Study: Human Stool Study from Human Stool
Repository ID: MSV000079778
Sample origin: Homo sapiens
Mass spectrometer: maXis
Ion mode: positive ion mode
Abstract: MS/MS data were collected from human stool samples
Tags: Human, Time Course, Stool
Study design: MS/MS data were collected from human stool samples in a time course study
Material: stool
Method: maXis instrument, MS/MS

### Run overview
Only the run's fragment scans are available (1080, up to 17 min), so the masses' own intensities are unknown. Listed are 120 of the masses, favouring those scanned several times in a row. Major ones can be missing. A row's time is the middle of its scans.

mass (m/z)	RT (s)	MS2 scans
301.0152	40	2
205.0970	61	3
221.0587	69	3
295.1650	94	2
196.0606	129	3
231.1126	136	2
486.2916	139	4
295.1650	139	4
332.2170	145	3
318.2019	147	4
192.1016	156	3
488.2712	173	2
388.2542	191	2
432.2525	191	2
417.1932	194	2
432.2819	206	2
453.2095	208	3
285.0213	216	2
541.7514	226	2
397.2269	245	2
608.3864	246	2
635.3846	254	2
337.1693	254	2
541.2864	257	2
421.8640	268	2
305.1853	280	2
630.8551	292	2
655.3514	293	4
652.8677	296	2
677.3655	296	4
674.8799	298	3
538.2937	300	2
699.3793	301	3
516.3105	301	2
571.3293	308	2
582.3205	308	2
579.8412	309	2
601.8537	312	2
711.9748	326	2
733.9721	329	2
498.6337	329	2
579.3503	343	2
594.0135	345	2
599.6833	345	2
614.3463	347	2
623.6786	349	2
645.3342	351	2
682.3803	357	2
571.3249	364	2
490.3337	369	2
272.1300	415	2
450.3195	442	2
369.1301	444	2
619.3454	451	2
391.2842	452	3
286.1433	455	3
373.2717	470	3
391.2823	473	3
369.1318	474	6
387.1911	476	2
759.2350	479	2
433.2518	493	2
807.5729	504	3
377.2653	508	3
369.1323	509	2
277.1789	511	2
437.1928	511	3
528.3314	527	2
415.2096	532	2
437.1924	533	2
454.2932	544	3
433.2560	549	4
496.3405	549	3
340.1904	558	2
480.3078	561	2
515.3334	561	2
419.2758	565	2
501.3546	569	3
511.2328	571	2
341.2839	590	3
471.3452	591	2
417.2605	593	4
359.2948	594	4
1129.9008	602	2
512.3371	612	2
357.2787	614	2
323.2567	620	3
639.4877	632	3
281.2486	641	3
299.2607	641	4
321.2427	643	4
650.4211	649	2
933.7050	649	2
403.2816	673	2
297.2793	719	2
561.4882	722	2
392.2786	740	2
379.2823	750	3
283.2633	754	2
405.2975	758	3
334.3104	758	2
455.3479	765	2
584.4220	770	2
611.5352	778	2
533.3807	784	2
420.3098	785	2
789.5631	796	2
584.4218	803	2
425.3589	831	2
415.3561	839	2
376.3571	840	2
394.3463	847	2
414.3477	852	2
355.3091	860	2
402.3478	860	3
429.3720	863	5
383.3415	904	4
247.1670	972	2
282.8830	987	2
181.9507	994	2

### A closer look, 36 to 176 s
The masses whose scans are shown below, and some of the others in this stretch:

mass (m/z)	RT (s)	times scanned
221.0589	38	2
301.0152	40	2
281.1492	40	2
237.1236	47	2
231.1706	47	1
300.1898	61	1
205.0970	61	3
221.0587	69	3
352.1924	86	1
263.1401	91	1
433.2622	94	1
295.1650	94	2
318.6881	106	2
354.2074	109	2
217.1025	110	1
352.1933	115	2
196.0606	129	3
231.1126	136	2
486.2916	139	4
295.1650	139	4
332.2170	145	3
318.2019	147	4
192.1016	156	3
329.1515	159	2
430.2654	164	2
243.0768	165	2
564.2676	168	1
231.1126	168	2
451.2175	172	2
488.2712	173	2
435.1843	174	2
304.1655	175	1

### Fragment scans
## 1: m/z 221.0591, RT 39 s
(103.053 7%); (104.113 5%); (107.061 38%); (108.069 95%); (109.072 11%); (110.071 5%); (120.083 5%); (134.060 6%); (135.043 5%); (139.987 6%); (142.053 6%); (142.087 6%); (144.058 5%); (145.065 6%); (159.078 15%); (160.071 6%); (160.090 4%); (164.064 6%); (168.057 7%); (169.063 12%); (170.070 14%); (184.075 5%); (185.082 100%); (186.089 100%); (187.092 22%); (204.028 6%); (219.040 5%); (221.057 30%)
Ion C10H10ClN4+, likely [M+H]+ of C10H9ClN4; structure open.
Ranked candidates for C10H9ClN4 [M+H]+: 4-N-(6-chloropyridazin-3-yl)benzene-1,4-diamine, Nc1ccc(Nc2ccc(Cl)nn2)cc1: 0.27; 4-N-(5-chloropyrimidin-2-yl)benzene-1,4-diamine, Nc1ccc(Nc2ncc(Cl)cn2)cc1: 0.04; Nc1ccc(Nc2nccc(Cl)n2)cc1 (in silico): 0.03; something else: 0.66
Annotated peaks: 103.053: C8H7+; 107.061: C6H7N2+; 170.070: C10H8N3+ (loss of H2ClN); 185.082: C10H9N4+ (loss of HCl); 221.057: precursor

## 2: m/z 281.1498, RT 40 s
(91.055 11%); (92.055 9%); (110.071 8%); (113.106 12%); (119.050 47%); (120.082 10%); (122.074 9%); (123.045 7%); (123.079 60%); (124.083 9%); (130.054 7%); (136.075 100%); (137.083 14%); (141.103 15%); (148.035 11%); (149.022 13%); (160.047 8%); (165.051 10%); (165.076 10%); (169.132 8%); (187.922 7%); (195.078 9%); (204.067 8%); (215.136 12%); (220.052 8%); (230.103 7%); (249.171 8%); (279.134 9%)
Ion C14H21N2O4+, likely [M+H]+ of C14H20N2O4; structure open.
Annotated peaks: 91.055: C7H7+; 119.050: C8H7O+; 120.082: C8H10N+; 123.045: C7H7O2+; 123.079: C8H11O+; 136.075: C8H10NO+; 141.103: C7H13N2O+; 149.022: C8H5O3+; 169.132: C9H17N2O+; 204.067: C11H10NO3+

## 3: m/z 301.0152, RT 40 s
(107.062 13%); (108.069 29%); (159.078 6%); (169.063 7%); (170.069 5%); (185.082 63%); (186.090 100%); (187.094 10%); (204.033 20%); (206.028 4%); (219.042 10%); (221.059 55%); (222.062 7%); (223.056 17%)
Precursor loses SO3 to 221.059. Candidate ion formulas, none certain: C10H10ClN4O3S+, score 0.19. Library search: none.

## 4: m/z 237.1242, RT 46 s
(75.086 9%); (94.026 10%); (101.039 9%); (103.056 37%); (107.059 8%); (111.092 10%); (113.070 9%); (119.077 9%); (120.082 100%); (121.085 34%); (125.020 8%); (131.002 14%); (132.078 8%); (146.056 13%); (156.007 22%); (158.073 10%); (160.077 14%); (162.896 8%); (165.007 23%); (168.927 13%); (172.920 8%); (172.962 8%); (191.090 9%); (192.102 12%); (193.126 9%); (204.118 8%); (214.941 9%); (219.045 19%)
Ion C12H17N2O3+, likely [M+H]+ of C12H16N2O3; structure open. This scan alone may not settle the call.
Ranked candidates for C12H16N2O3 [M+H]+: 2-(ethylcarbamoylamino)-3-phenylpropanoic acid, CCNC(=O)NC(Cc1ccccc1)C(=O)O: 0.14; beta-Ala-Phe, NCCC(=O)NC(Cc1ccccc1)C(=O)O: 0.06; something else: 0.80
Annotated peaks: 101.039: C8H5+; 107.059: C6H7N2+; 111.092: C6H11N2+; 113.070: C5H9N2O+; 120.082: C8H10N+; 192.102: C11H14NO2+ (loss of CH3NO)

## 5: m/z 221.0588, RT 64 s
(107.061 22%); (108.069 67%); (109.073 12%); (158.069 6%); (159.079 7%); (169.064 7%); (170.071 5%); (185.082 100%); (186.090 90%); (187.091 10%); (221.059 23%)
Ion C10H10ClN4+, likely [M+H]+ of C10H9ClN4; structure open. This scan alone may not settle the call.
Ranked candidates for C10H9ClN4 [M+H]+: 4-N-(6-chloropyridazin-3-yl)benzene-1,4-diamine, Nc1ccc(Nc2ccc(Cl)nn2)cc1: 0.26; 4-N-(5-chloropyrimidin-2-yl)benzene-1,4-diamine, Nc1ccc(Nc2ncc(Cl)cn2)cc1: 0.04; Nc1ccc(Nc2nccc(Cl)n2)cc1 (in silico): 0.03; something else: 0.67
Annotated peaks: 107.061: C6H7N2+; 170.071: C10H8N3+ (loss of H2ClN); 185.082: C10H9N4+ (loss of HCl); 221.059: precursor

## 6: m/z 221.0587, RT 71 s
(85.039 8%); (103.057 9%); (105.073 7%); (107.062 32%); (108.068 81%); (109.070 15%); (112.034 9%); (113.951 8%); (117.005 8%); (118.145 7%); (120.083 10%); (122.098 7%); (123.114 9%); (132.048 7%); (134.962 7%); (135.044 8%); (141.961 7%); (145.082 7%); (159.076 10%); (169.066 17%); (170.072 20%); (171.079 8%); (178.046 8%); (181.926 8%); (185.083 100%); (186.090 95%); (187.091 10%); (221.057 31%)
Ion C10H10ClN4+, likely [M+H]+ of C10H9ClN4; structure open. This scan alone may not settle the call.
Ranked candidates for C10H9ClN4 [M+H]+: 4-N-(6-chloropyridazin-3-yl)benzene-1,4-diamine, Nc1ccc(Nc2ccc(Cl)nn2)cc1: 0.26; 4-N-(5-chloropyrimidin-2-yl)benzene-1,4-diamine, Nc1ccc(Nc2ncc(Cl)cn2)cc1: 0.04; Nc1ccc(Nc2nccc(Cl)n2)cc1 (in silico): 0.03; something else: 0.67
Annotated peaks: 170.072: C10H8N3+ (loss of H2ClN); 185.083: C10H9N4+ (loss of HCl); 221.057: precursor

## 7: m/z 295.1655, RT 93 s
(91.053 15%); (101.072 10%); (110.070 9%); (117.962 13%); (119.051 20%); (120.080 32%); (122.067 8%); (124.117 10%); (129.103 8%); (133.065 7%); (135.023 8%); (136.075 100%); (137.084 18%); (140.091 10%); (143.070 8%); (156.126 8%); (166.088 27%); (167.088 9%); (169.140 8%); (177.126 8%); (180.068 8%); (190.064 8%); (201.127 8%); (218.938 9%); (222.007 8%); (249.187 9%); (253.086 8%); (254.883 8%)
[M+H]+ of C15H22N2O4; probably H-Tyr-Leu-OH, CC(C)CC(NC(=O)C(N)Cc1ccc(O)cc1)C(=O)O or a near isomer.
Annotated peaks: 91.053: C7H7+; 101.072: C4H9N2O+; 119.051: C8H7O+; 120.080: C8H10N+; 129.103: C6H13N2O+; 133.065: C9H9O+; 136.075: C8H10NO+; 143.070: C7H11O3+; 177.126: C12H17O+; 201.127: C14H17O+ (loss of CH6N2O3)

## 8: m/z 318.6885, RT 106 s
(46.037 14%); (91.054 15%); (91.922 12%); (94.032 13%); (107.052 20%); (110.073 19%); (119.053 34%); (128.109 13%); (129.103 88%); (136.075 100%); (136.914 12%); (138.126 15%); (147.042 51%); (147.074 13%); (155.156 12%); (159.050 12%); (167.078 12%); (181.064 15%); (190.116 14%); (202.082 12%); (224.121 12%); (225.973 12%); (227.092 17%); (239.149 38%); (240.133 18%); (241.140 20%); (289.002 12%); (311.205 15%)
Small ions: 91.054 C7H7+. No formula scored well. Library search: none.

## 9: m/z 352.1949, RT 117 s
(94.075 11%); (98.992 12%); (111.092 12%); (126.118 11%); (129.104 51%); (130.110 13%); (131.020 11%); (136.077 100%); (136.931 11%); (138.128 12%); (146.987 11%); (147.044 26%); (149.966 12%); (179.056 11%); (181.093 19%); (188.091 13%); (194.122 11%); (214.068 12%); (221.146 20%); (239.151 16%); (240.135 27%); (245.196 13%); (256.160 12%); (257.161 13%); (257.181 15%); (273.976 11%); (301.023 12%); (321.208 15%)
Small ions: 138.128 C9H16N+, 129.104 C6H13N2O+, 111.092 C6H11N2+. No formula scored well. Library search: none.

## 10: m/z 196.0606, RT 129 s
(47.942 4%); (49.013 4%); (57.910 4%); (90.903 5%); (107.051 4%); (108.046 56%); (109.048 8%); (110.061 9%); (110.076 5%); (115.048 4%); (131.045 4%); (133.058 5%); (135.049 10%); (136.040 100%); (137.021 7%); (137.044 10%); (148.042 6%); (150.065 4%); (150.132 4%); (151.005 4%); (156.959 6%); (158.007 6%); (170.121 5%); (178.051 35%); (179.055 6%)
Best structure, with high confidence: N-Acetyl Mesalazine, CC(=O)Nc1ccc(O)c(C(=O)O)c1 (C9H9NO4, [M+H]+). This scan alone may not settle the call.
Ranked candidates for C9H9NO4 [M+H]+: N-Acetyl Mesalazine, CC(=O)Nc1ccc(O)c(C(=O)O)c1: 0.91; something else: 0.09
Annotated peaks: 110.061: C6H8NO+ (loss of C3H2O3); 136.040: C7H6NO2+ (loss of C2H4O2); 178.051: C9H8NO3+ (loss of H2O)

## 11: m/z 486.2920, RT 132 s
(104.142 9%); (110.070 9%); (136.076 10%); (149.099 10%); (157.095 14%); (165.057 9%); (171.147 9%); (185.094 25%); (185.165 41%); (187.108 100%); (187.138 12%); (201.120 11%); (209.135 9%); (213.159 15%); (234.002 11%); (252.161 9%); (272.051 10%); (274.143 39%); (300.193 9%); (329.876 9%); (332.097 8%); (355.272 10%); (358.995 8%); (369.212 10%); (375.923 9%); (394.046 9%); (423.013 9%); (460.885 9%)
Ion C22H40N5O7+, likely [M+H]+ of C22H39N5O7; structure open. This scan alone may not settle the call.
Ranked candidates for C22H39N5O7 [M+H]+: CC(C)CC(NC(=O)C(N)C(C)C)C(=O)NC(CO)C(=O)N1CCCC1C(=O)NC(C)C(=O)O: 0.28; CCC(C)C(NC(=O)C(N)C(C)C)C(=O)NC(CO)C(=O)N1CCCC1C(=O)NC(C)C(=O)O (in silico): 0.04; something else: 0.68
Annotated peaks: 136.076: C8H10NO+; 185.094: C8H13N2O3+; 185.165: C10H21N2O+; 187.108: C8H15N2O3+; 213.159: C11H21N2O2+; 252.161: C14H22NO3+; 272.051: C9H10N3O7+; 355.272: C18H35N4O3+; 369.212: C17H29N4O5+

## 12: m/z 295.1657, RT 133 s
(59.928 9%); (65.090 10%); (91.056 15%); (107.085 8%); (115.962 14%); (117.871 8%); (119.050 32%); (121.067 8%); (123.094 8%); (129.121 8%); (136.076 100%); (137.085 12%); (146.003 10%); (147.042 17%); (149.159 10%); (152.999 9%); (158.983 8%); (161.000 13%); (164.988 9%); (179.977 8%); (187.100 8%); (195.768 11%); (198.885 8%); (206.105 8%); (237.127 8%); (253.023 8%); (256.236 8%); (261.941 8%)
Best ion formula, uncertain: C15H23N2O4+.
Annotated peaks: 107.085: C8H11+; 119.050: C8H7O+; 136.076: C8H10NO+

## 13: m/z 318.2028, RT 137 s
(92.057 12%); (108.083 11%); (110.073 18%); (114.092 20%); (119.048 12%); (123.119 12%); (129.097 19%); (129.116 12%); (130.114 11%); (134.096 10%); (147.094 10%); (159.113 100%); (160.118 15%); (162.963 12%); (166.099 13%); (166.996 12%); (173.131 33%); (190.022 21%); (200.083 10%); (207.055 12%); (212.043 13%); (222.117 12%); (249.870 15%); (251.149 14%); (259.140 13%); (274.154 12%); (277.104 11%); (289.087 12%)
Best ion formula, uncertain: C14H28N3O5+. This scan alone may not settle the call. Some main peaks are unassigned, so the spectrum may be mixed.

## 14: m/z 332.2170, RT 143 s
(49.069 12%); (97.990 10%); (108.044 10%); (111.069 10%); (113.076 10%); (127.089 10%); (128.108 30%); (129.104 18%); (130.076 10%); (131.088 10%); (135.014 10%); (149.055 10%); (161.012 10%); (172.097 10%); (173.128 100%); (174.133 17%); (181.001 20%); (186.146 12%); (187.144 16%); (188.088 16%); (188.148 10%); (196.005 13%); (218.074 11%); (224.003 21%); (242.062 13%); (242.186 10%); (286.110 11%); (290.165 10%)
Ion formula C15H30N3O5+; adduct and structure open. This scan alone may not settle the call.

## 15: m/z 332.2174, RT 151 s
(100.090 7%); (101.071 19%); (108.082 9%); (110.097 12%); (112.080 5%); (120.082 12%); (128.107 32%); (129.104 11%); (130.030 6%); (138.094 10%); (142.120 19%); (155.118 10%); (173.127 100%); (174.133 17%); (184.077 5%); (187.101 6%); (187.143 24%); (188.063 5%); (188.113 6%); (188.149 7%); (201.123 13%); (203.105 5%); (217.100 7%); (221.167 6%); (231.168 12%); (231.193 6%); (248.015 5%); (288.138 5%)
Ion C15H30N3O5+, likely [M+H]+ of C15H29N3O5; structure open. Class: Carboxylic acids and derivatives. This scan alone may not settle the call.
Annotated peaks: 101.071: C4H9N2O+; 108.082: C7H10N+; 110.097: C7H12N+; 120.082: C8H10N+; 128.107: C7H14NO+; 155.118: C8H15N2O+; 173.127: C8H17N2O2+; 187.143: C9H19N2O2+; 201.123: C9H17N2O3+; 203.105: C13H15O2+

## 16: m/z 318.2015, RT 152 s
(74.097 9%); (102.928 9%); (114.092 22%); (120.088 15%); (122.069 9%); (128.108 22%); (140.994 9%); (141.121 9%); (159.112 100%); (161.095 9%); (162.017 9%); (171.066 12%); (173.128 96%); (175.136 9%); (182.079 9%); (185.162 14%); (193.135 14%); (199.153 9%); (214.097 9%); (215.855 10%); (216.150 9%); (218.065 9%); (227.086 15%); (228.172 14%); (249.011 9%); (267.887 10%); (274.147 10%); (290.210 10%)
Ion C14H28N3O5+, likely [M+H]+ of C14H27N3O5; structure open. This scan alone may not settle the call.
Annotated peaks: 74.097: C4H12N+; 114.092: C6H12NO+; 128.108: C7H14NO+; 140.994: C4HN2O4+; 159.112: C7H15N2O2+; 171.066: C8H11O4+; 173.128: C8H17N2O2+; 193.135: C11H17N2O+; 216.150: C13H18N3+; 290.210: C13H28N3O4+ (loss of CO)

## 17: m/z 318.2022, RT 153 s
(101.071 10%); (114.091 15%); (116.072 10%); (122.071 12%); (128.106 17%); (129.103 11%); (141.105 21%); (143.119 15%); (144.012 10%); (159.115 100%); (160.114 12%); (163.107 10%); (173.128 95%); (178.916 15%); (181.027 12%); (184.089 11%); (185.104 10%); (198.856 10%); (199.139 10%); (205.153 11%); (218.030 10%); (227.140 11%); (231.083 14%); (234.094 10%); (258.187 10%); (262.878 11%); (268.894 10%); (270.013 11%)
Best ion formula, uncertain: C14H28N3O5+. This scan alone may not settle the call.

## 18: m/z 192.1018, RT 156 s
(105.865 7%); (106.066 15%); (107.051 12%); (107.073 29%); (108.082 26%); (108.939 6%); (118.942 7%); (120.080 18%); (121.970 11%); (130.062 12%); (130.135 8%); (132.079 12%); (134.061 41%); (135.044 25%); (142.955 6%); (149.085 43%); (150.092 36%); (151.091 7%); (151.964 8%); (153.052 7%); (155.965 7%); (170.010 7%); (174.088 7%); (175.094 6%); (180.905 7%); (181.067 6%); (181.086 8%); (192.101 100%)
Ion formula C11H14NO2+; adduct and structure open.

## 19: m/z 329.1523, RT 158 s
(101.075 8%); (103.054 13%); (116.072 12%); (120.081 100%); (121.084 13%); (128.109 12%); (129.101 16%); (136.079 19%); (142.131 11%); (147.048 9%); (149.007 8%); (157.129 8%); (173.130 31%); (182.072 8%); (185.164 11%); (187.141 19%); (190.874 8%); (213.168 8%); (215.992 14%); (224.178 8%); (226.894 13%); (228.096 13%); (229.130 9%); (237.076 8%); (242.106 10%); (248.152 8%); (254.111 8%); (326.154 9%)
Best ion formula, uncertain: C15H25N2O4S+.
Annotated peaks: 103.054: C8H7+; 116.072: C5H10NO2+; 120.081: C8H10N+; 129.101: C6H13N2O+; 136.079: C5H14NOS+; 147.048: C6H11O2S+; 149.007: C8H5OS+; 173.130: C8H17N2O2+; 185.164: C10H21N2O+; 213.168: C13H25S+

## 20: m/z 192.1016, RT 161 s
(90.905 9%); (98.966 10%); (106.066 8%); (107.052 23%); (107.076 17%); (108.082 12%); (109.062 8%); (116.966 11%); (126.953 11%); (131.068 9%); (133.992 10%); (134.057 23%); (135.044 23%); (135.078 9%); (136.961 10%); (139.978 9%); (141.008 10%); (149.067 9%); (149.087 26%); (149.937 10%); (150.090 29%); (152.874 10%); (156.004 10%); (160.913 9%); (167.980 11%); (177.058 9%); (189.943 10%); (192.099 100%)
Small ions: 108.082 C7H10N+, 106.066 C7H8N+. No formula scored well. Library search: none.

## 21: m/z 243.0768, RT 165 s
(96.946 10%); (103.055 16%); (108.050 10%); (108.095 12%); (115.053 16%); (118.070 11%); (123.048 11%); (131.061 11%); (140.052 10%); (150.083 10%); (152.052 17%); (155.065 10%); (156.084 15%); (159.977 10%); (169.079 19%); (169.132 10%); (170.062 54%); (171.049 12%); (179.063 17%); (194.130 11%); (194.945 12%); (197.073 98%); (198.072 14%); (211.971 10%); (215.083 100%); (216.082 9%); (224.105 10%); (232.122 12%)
Ion C13H11N2O3+, likely [M+H]+ of C13H10N2O3; structure open. This scan alone may not settle the call.
Annotated peaks: 103.055: C8H7+; 131.061: C8H7N2+; 170.062: C11H8NO+ (loss of C2H3NO2); 197.073: C12H9N2O+ (loss of CH2O2); 215.083: C12H11N2O2+ (loss of CO)

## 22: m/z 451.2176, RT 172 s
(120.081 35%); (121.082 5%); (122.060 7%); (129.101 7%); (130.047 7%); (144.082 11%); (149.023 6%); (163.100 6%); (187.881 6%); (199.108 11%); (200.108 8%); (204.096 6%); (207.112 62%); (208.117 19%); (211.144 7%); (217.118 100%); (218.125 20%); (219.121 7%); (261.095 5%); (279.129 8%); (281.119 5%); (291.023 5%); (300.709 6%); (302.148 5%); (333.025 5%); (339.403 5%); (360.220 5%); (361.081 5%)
Ion C21H31N4O7+, likely [M+H]+ of C21H30N4O7; structure open. This scan alone may not settle the call.
Ranked candidates for C21H30N4O7 [M+H]+: CC(O)C(NC(=O)C1CCCN1C(=O)C(Cc1ccccc1)NC(=O)C(N)CO)C(=O)O (in silico): 0.19; something else: 0.81
Annotated peaks: 120.081: C8H10N+; 122.060: C7H8NO+; 129.101: C6H13N2O+; 144.082: C10H10N+; 149.023: C8H5O3+; 199.108: C9H15N2O3+; 200.108: C13H14NO+; 204.096: C7H14N3O4+; 207.112: C11H15N2O2+; 211.144: C11H19N2O2+; 217.118: C9H17N2O4+; 279.129: C9H19N4O6+; 281.119: C18H17O3+; 302.148: C16H20N3O3+

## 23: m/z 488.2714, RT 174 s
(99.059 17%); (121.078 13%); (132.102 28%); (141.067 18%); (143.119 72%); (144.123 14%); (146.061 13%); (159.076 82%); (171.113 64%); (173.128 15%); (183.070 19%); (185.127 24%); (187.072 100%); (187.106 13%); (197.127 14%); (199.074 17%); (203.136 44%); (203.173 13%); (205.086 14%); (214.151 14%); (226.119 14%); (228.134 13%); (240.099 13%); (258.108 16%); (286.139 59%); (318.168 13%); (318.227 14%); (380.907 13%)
Ion C21H38N5O8+, likely [M+H]+ of C21H37N5O8; structure open. This scan alone may not settle the call.
Annotated peaks: 132.102: C6H14NO2+; 141.067: C6H9N2O2+; 143.119: C7H15N2O+; 146.061: C9H8NO+; 159.076: C6H11N2O3+; 171.113: C8H15N2O2+; 173.128: C8H17N2O2+; 187.072: C7H11N2O4+; 205.086: C12H13O3+; 226.119: C10H16N3O3+; 228.134: C10H18N3O3+; 240.099: C10H14N3O4+; 258.108: C10H16N3O5+; 286.139: C12H20N3O5+

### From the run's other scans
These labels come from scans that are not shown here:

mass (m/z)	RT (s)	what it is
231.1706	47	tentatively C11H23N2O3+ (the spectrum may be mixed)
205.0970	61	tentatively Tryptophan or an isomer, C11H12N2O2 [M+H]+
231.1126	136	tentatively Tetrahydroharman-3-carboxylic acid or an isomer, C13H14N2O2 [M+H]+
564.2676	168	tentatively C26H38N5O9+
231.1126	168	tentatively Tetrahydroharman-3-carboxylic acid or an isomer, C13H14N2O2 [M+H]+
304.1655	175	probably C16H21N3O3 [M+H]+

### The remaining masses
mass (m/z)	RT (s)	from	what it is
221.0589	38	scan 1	probably C10H9ClN4 [M+H]+
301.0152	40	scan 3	not assigned
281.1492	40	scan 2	probably C14H20N2O4 [M+H]+
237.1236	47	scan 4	probably C12H16N2O3 [M+H]+
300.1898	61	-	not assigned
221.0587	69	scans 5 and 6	probably C10H9ClN4 [M+H]+
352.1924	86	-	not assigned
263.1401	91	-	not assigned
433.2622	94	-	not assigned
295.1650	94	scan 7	likely H-Tyr-Leu-OH or an isomer, C15H22N2O4 [M+H]+
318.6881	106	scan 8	not assigned
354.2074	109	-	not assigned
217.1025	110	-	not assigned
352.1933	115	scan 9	not assigned
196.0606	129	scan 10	likely N-Acetyl Mesalazine, C9H9NO4 [M+H]+
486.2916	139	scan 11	probably C22H39N5O7 [M+H]+
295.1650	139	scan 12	tentatively C15H23N2O4+
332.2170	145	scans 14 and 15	probably C15H29N3O5 [M+H]+
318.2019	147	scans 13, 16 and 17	probably C14H27N3O5 [M+H]+
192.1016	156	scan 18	probably C11H14NO2+
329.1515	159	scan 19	tentatively C15H25N2O4S+
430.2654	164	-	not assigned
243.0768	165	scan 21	probably C13H10N2O3 [M+H]+
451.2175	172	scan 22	probably C21H30N4O7 [M+H]+
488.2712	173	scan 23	probably C21H37N5O8 [M+H]+
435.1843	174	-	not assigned